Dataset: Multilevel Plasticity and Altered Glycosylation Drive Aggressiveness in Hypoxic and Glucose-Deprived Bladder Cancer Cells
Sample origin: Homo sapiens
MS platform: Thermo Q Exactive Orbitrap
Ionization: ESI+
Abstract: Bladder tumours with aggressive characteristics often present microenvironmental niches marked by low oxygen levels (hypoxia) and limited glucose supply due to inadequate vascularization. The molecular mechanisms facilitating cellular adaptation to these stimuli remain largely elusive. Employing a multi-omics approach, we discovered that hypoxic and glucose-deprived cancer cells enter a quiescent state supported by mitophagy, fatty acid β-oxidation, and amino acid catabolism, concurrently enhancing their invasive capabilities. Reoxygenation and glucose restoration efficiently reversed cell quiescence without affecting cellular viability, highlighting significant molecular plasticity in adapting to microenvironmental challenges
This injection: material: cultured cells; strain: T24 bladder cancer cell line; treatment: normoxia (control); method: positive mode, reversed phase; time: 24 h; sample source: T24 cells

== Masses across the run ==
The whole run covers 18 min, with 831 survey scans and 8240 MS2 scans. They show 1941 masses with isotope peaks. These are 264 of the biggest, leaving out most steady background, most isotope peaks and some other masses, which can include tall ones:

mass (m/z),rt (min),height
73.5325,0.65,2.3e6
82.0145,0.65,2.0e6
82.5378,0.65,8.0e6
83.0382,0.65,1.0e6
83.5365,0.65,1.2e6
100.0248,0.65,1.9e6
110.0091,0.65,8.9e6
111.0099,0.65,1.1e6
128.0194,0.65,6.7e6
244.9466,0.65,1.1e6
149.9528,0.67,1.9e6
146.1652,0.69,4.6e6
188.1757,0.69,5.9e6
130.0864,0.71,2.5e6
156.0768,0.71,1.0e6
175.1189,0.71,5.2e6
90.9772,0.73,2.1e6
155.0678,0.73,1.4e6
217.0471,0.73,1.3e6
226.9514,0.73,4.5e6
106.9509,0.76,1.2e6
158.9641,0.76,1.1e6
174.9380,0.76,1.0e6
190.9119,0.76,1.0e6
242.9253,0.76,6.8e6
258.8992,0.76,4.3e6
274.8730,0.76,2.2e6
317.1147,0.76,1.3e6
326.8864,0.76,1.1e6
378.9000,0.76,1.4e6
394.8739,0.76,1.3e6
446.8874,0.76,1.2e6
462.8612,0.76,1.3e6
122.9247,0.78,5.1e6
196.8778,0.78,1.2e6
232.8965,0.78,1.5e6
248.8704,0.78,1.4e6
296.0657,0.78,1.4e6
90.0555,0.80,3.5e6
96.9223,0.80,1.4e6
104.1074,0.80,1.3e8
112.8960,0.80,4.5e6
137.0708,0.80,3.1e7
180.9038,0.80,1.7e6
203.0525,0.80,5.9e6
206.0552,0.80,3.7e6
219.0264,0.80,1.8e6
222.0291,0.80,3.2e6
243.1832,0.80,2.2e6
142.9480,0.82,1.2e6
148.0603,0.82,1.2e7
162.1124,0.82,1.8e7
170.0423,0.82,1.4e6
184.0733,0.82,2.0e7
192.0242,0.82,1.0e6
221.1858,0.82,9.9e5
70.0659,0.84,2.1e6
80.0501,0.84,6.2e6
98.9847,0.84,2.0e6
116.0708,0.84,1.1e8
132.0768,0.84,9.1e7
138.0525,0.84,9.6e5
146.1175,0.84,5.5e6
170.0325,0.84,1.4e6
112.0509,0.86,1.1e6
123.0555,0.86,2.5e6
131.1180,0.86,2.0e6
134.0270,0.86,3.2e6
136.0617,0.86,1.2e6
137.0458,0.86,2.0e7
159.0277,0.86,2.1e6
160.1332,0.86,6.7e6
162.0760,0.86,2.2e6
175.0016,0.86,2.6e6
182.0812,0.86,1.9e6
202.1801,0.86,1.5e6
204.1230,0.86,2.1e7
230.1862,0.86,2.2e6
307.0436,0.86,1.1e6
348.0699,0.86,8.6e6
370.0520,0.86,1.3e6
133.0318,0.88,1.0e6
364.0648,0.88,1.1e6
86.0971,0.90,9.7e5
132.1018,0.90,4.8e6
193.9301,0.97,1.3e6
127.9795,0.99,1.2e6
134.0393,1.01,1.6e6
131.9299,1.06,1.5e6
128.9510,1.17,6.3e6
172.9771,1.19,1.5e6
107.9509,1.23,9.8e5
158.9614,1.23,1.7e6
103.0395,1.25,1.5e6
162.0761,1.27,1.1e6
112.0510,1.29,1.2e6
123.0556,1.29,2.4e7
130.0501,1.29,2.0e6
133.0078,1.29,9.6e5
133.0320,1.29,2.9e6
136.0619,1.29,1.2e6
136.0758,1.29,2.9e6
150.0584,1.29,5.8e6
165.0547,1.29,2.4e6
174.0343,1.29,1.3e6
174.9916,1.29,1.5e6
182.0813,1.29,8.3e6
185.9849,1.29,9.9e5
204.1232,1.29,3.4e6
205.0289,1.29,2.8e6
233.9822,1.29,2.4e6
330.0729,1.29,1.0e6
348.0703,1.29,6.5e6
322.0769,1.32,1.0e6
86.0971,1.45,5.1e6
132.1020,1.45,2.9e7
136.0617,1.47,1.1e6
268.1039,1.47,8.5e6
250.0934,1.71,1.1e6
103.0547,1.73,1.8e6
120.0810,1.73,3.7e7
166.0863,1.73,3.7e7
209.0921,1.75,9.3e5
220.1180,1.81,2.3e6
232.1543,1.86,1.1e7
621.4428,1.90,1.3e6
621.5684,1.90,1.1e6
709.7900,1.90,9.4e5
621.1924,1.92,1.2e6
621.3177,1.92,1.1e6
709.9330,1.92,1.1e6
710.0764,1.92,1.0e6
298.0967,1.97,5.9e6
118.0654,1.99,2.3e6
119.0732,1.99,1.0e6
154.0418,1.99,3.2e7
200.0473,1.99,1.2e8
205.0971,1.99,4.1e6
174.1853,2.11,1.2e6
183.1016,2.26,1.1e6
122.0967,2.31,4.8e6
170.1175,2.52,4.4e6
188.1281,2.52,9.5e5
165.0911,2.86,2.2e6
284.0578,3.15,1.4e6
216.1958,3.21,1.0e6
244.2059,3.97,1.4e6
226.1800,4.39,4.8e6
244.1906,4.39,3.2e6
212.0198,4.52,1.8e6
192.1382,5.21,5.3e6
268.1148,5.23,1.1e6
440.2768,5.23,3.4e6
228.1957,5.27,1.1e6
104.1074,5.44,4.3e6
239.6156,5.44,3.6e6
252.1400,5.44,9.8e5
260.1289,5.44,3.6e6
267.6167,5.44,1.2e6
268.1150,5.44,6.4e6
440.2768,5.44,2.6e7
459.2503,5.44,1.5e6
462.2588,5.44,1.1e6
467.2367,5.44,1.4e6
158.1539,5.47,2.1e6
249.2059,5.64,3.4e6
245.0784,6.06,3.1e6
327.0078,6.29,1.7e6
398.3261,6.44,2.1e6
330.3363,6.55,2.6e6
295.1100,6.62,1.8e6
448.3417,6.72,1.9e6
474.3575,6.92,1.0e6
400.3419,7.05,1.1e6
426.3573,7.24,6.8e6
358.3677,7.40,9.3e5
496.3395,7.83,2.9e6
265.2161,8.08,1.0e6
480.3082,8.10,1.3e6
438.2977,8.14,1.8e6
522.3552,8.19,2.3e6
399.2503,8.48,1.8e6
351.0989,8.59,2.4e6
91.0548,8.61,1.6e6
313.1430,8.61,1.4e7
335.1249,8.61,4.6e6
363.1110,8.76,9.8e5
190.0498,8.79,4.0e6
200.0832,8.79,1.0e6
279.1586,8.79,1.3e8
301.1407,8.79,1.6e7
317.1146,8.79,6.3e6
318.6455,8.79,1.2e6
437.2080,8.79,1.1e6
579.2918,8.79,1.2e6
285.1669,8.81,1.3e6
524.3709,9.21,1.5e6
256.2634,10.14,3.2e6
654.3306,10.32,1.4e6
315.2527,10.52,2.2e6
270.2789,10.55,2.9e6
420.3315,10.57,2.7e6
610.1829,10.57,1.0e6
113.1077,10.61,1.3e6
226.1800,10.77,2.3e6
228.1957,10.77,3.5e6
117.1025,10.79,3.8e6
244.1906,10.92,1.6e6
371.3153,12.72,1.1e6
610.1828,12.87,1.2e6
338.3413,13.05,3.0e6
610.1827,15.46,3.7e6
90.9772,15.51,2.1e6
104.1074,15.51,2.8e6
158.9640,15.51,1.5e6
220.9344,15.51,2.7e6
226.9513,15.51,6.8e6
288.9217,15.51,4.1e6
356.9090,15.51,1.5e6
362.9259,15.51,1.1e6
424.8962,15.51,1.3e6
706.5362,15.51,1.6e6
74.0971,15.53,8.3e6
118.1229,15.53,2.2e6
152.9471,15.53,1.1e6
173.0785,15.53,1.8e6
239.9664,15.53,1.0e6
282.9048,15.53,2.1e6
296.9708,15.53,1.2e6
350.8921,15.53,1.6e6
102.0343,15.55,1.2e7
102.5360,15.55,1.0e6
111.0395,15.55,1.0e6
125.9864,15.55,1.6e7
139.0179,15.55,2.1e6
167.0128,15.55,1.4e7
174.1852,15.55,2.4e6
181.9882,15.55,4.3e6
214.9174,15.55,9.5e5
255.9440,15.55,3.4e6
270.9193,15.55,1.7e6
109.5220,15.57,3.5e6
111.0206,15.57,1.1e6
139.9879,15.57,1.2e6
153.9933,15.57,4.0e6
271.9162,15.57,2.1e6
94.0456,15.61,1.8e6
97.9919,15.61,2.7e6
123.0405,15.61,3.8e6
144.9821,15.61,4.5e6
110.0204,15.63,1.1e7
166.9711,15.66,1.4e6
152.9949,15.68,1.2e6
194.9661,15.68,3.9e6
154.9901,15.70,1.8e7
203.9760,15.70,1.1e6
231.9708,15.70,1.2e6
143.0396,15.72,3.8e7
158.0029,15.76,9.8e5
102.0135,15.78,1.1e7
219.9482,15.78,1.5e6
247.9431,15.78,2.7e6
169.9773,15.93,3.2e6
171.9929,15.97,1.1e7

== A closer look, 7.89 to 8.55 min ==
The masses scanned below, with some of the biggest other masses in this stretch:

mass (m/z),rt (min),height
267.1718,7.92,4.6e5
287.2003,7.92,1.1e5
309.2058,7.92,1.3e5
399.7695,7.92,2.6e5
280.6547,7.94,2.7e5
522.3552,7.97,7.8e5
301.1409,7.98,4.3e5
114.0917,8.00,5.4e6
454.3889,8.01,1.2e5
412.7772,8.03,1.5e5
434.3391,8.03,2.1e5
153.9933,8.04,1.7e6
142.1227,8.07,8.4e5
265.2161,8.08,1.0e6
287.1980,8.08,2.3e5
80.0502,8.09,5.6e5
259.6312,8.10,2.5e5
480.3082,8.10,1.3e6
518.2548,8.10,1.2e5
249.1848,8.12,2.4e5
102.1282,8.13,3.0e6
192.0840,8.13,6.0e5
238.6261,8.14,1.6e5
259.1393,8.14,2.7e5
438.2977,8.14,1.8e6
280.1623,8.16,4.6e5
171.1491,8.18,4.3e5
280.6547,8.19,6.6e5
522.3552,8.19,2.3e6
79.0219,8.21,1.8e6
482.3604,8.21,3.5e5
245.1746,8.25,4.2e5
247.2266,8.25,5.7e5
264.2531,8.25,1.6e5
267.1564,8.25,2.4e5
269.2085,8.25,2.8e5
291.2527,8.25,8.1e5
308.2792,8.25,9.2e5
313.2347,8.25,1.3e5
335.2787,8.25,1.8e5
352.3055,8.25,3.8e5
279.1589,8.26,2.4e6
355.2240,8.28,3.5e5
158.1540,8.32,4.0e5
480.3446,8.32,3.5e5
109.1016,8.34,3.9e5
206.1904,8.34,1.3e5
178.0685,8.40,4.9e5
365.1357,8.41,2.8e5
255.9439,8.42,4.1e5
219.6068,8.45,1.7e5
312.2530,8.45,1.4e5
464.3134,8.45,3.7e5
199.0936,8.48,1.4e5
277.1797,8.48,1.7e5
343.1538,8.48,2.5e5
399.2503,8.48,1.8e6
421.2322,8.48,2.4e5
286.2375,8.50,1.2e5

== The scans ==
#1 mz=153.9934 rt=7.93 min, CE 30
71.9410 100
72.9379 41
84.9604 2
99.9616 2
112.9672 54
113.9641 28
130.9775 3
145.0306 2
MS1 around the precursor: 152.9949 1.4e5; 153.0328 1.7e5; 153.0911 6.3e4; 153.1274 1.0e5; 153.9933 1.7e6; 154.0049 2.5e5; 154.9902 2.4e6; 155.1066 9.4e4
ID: Likely inorganic or metal-containing ion.

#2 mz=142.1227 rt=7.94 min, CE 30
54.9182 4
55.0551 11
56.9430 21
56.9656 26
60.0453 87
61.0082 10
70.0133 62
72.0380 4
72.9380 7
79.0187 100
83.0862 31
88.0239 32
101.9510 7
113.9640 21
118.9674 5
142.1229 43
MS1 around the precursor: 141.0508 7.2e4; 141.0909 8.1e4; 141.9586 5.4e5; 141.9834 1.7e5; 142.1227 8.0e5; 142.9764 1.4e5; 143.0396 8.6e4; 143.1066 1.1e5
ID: Ion formula C8H16NO+; adduct and structure open. Much of the strong signal is not assigned to this ion.

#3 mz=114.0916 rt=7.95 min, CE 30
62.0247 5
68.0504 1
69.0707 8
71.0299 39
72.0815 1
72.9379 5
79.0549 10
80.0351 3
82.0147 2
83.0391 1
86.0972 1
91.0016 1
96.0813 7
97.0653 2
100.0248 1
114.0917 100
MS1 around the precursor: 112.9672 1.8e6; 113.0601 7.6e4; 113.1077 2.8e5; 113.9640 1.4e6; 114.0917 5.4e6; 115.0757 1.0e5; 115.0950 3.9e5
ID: Ion formula C6H12NO+; adduct and structure open.

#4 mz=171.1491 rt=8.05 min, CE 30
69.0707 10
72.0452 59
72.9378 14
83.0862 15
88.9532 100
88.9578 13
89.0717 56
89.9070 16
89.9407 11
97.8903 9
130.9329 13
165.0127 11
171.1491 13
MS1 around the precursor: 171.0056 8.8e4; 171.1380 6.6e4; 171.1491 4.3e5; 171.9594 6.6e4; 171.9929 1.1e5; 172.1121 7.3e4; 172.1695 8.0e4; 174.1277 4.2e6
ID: Tentatively 3-Cyclohexyl-1,1-dimethylurea, CN(C)C(=O)NC1CCCCC1 (C9H18N2O, [M+H]+). Much of the strong signal is not assigned to this ion.

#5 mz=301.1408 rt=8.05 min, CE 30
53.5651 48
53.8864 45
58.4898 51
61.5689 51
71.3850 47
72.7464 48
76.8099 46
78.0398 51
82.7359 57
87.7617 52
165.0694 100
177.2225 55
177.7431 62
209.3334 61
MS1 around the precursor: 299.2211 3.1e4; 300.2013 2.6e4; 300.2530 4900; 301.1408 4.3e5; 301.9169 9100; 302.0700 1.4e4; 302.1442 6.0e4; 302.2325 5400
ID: Ion formula C16H22NaO4+; adduct and structure open. Another ion of the same compound would help confirm this. Much of the strong signal is not assigned to this ion.

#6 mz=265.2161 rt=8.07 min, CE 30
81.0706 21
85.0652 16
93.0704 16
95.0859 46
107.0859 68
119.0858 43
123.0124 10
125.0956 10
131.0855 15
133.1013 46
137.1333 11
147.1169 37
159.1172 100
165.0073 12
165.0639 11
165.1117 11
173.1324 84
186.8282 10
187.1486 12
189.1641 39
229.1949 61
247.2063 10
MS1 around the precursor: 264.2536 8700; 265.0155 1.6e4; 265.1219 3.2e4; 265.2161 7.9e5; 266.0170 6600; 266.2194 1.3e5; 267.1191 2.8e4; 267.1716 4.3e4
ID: Ion formula C17H29O2+; adduct and structure open.
Annotated peaks:
247.2063 = C17H27O+
189.1641 = C14H21+
187.1486 = C14H19+
147.1169 = C11H15+
137.1333 = C10H17+
133.1013 = C10H13+
131.0855 = C10H11+
125.0956 = C8H13O+
119.0858 = C9H11+
107.0859 = C8H11+
95.0859 = C7H11+
93.0704 = C7H9+
85.0652 = C5H9O+
81.0706 = C6H9+

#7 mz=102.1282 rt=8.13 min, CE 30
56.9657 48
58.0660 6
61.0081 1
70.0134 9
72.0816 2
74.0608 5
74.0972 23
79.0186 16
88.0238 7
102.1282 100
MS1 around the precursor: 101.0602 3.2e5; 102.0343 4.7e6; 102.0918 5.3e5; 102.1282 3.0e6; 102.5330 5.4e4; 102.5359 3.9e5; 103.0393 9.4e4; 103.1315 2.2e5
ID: Tentative composition C6H16N+. This spectrum alone may not be enough to confirm it. The spectrum may be mixed.

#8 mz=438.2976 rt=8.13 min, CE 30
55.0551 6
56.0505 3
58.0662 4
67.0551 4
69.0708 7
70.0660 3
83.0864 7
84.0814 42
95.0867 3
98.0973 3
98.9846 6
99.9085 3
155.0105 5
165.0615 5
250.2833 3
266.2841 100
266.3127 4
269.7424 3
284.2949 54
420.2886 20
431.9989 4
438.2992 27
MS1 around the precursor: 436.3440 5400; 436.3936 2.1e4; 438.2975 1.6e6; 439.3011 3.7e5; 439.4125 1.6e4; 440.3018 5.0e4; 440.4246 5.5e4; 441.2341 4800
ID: C21H44NO6P, [M+H]+: LPE O-16:1 or an isomer (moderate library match). (ether lysophosphatidylethanolamine).
Annotated peaks:
438.2992 = C21H45NO6P+ precursor
420.2886 = C21H43NO5P+
284.2949 = C18H38NO+
266.2841 = C18H36N+
155.0105 = C3H8O5P+
98.9846 = H4O4P+
98.0973 = C6H12N+
95.0867 = C7H11+
84.0814 = C5H10N+
83.0864 = C6H11+

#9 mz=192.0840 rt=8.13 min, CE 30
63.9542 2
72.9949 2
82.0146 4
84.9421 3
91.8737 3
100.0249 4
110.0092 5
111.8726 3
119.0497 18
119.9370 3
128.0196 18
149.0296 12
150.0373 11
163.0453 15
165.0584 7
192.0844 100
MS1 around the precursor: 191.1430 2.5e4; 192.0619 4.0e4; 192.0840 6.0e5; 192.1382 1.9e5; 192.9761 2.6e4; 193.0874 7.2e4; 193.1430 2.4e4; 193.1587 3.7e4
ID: Tentative composition C11H14NS+. This spectrum alone may not be enough to confirm it.

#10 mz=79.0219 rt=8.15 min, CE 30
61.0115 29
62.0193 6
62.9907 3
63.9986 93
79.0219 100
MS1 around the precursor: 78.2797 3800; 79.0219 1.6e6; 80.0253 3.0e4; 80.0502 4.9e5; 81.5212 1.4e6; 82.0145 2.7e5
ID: Tentative composition C2H7OS+.
Candidates for C2H6OS [M+H]+, with the chance of each:
Dimethyl sulfoxide, C[S+](C)[O-] 0.41
2-Mercaptoethanol, OCCS 0.04
not listed 0.55
Annotated peaks:
79.0219 = C2H7OS+ precursor
61.0115 = C2H5S+

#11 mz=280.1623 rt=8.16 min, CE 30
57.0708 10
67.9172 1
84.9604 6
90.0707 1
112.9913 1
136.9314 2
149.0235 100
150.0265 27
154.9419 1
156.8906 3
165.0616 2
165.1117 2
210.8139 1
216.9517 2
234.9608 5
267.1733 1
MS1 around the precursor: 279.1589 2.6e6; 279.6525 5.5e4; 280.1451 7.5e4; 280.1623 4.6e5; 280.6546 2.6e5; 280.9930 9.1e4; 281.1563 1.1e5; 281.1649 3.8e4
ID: [M+H]+ of C16H22O4; a weak lead is Dibutyl phthalate, CCCCOC(=O)c1ccccc1C(=O)OCCCC or something close to it. Class: Benzene and substituted derivatives. The selected precursor is its M+1 isotope peak.

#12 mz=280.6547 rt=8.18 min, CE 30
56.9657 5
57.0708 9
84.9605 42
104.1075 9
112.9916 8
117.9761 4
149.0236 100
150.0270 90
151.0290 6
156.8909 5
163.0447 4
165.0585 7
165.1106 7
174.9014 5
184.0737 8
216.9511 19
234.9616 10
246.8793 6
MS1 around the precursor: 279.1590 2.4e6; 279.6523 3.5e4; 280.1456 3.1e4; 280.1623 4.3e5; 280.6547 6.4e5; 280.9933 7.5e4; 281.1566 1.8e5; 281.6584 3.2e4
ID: Likely multiply charged ion. Another ion of the same compound would help confirm this. The spectrum may be mixed.

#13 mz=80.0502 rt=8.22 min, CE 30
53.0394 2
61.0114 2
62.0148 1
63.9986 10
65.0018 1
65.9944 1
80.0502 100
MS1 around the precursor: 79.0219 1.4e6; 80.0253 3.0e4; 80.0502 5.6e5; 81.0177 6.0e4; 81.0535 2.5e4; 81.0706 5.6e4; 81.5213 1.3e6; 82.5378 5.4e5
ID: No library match. Formula: undetermined. Mass differences fit HCN to 53.0394. Small ions: 53.0394 C4H5+.

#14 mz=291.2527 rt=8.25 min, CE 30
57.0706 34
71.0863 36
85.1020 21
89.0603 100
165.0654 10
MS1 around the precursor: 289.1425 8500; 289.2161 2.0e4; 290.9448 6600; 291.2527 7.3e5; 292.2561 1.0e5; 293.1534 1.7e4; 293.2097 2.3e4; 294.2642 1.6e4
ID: [M+H]+ of C16H34O4; probably 2-[2-(2-decoxyethoxy)ethoxy]ethanol, CCCCCCCCCCOCCOCCOCCO or a near isomer. Class: Organooxygen compounds.
Annotated peaks:
85.1020 = C6H13+
71.0863 = C5H11+
57.0706 = C4H9+

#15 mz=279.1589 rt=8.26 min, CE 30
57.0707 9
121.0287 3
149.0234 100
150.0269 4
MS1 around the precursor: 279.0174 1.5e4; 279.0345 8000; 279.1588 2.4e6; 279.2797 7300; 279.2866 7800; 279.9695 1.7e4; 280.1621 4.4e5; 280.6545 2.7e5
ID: [M+H]+ of C16H22O4; a weak lead is Dibutyl phthalate, CCCCOC(=O)c1ccccc1C(=O)OCCCC or something close to it. Class: Benzene and substituted derivatives.
Annotated peaks:
149.0234 = C8H5O3+
57.0707 = C4H9+

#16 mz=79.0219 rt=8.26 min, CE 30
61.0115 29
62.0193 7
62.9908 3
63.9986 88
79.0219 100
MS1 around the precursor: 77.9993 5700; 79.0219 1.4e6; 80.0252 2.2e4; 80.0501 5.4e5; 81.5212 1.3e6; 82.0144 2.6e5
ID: Tentative composition C2H7OS+.
Candidates for C2H6OS [M+H]+, with the chance of each:
Dimethyl sulfoxide, C[S+](C)[O-] 0.41
2-Mercaptoethanol, OCCS 0.04
not listed 0.55
Annotated peaks:
79.0219 = C2H7OS+ precursor
61.0115 = C2H5S+

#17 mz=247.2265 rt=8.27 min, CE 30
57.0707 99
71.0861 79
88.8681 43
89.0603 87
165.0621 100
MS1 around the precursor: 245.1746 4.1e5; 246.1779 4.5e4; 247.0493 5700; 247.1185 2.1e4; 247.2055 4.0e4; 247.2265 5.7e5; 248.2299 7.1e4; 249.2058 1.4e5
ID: Tentative composition C14H31O3+.
Annotated peaks:
71.0861 = C5H11+
57.0707 = C4H9+

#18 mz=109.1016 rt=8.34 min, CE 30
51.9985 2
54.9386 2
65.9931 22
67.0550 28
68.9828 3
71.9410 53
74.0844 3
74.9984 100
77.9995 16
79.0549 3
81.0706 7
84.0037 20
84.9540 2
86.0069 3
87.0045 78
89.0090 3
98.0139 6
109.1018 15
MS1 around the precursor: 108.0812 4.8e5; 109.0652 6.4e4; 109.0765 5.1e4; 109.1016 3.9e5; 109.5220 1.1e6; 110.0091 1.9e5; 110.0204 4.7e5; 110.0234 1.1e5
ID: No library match. Formula: undetermined. Small ions: 81.0706 C6H9+, 67.0550 C5H7+. The spectrum may be mixed.

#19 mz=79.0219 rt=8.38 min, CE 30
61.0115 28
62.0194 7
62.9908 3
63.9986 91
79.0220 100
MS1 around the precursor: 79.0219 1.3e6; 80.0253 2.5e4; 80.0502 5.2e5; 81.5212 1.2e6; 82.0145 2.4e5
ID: Tentative composition C2H7OS+.
Candidates for C2H6OS [M+H]+, with the chance of each:
Dimethyl sulfoxide, C[S+](C)[O-] 0.41
2-Mercaptoethanol, OCCS 0.04
not listed 0.55
Annotated peaks:
79.0220 = C2H7OS+ precursor
61.0115 = C2H5S+

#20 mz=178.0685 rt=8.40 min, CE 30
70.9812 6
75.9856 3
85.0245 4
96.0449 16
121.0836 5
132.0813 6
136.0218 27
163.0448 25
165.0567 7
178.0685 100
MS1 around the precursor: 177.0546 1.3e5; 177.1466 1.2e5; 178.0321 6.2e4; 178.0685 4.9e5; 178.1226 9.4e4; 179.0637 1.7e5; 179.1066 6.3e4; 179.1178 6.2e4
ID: Ion formula C10H12NS+; adduct and structure open. This scan alone may not settle the call.
Annotated peaks:
178.0685 = C10H12NS+ precursor
163.0448 = C9H9NS+•
136.0218 = C7H6NS+
132.0813 = C9H10N+

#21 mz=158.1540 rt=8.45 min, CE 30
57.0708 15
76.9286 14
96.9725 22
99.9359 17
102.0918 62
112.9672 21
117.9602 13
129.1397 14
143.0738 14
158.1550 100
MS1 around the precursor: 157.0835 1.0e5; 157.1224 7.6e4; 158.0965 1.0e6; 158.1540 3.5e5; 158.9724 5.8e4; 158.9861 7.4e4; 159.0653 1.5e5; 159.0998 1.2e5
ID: Tentative composition C9H20NO+. The spectrum may be mixed.

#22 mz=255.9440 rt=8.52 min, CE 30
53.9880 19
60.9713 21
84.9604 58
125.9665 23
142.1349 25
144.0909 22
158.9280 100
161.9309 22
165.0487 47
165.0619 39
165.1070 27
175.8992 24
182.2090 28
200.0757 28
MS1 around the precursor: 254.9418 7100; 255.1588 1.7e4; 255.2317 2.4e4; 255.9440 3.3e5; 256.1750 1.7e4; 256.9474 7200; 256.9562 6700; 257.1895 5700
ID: Likely inorganic or metal-containing ion. This scan alone may not settle the call.

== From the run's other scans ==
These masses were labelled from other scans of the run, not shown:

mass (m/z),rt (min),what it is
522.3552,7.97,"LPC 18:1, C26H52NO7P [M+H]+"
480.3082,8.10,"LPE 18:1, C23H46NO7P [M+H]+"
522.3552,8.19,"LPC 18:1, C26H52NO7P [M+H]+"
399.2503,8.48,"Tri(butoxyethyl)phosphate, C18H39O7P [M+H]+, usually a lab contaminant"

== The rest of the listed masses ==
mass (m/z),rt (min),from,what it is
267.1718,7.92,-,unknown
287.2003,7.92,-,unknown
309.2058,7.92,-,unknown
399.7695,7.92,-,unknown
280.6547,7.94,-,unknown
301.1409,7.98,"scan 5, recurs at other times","probably C16H22NaO4+ (the spectrum may be mixed) (perhaps background, or a peak's tail)"
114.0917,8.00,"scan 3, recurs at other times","probably C6H12NO+ (perhaps background, or a peak's tail)"
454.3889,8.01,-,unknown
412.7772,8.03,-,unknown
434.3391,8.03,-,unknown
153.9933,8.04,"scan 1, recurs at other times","probably an inorganic or metal-containing ion (perhaps background, or a peak's tail)"
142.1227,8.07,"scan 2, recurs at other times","probably C8H16NO+ (the spectrum may be mixed) (perhaps background, or a peak's tail)"
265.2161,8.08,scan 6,C17H29O2+
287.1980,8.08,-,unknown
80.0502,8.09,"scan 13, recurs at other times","unknown (perhaps background, or a peak's tail)"
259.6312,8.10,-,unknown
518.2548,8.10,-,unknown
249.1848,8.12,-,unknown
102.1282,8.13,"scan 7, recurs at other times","tentatively C6H16N+ (the spectrum may be mixed) (perhaps background, or a peak's tail)"
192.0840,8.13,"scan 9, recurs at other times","tentatively C11H14NS+ (perhaps background, or a peak's tail)"
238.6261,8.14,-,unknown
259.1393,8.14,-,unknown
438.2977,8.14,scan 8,"tentatively LPE O-16:1 or an isomer, C21H44NO6P [M+H]+"
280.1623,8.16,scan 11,perhaps an isotope peak of C16H23O4+
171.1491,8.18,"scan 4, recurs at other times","tentatively 3-Cyclohexyl-1,1-dimethylurea, C9H18N2O [M+H]+ (the spectrum may be mixed) (perhaps background, or a peak's tail)"
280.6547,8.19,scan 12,probably a multiply charged ion
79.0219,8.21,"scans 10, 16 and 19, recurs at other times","tentatively C2H7OS+ (perhaps background, or a peak's tail)"
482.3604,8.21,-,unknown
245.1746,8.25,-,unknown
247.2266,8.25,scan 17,"tentatively C14H31O3+, which with 269.2085 and 264.2531 fits [M+H]+ of C14H30O3"
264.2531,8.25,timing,probably [M+NH4]+ of the molecule that gives 247.2266 (tentatively C14H30O3)
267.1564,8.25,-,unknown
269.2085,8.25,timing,probably [M+Na]+ of the molecule that gives 247.2266 (tentatively C14H30O3)
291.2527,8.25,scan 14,"likely 2-[2-(2-decoxyethoxy)ethoxy]ethanol or an isomer, C16H34O4 [M+H]+, usually a lab contaminant"
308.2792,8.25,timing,"probably [M+NH4]+ of the molecule that gives 291.2527 (likely 2-[2-(2-decoxyethoxy)ethoxy]ethanol or an isomer), usually a lab contaminant"
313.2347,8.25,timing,"probably [M+Na]+ of the molecule that gives 291.2527 (likely 2-[2-(2-decoxyethoxy)ethoxy]ethanol or an isomer), usually a lab contaminant"
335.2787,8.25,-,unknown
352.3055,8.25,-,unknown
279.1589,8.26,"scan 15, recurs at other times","tentatively Dibutyl phthalate or an isomer, C16H22O4 [M+H]+, usually a lab contaminant (perhaps background, or a peak's tail)"
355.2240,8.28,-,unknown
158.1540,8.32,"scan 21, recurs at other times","tentatively C9H20NO+ (the spectrum may be mixed) (perhaps background, or a peak's tail)"
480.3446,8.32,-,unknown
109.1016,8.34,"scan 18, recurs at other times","unknown (perhaps background, or a peak's tail)"
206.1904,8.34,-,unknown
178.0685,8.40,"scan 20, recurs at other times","probably C10H12NS+ (perhaps background, or a peak's tail)"
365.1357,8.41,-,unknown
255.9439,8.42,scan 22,probably an inorganic or metal-containing ion
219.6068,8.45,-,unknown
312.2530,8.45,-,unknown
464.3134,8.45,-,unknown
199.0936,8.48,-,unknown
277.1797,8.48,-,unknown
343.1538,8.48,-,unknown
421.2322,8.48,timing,"probably [M+Na]+ of the molecule that gives 399.2503 (Tri(butoxyethyl)phosphate), usually a lab contaminant"
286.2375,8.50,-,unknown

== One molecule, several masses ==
- At 8.25 min, 3 masses probably come from one molecule, likely 2-[2-(2-decoxyethoxy)ethoxy]ethanol or an isomer (C16H34O4), usually a lab contaminant: 291.2527 [M+H]+, 313.2347 [M+Na]+ and 308.2792 [M+NH4]+.
- At 8.25 min, 3 masses probably come from one molecule, C14H30O3: 247.2266 [M+H]+, 269.2085 [M+Na]+ and 264.2531 [M+NH4]+.
- At 8.48 min, 2 masses probably come from one molecule, Tri(butoxyethyl)phosphate (C18H39O7P), usually a lab contaminant: 399.2503 [M+H]+ and 421.2322 [M+Na]+.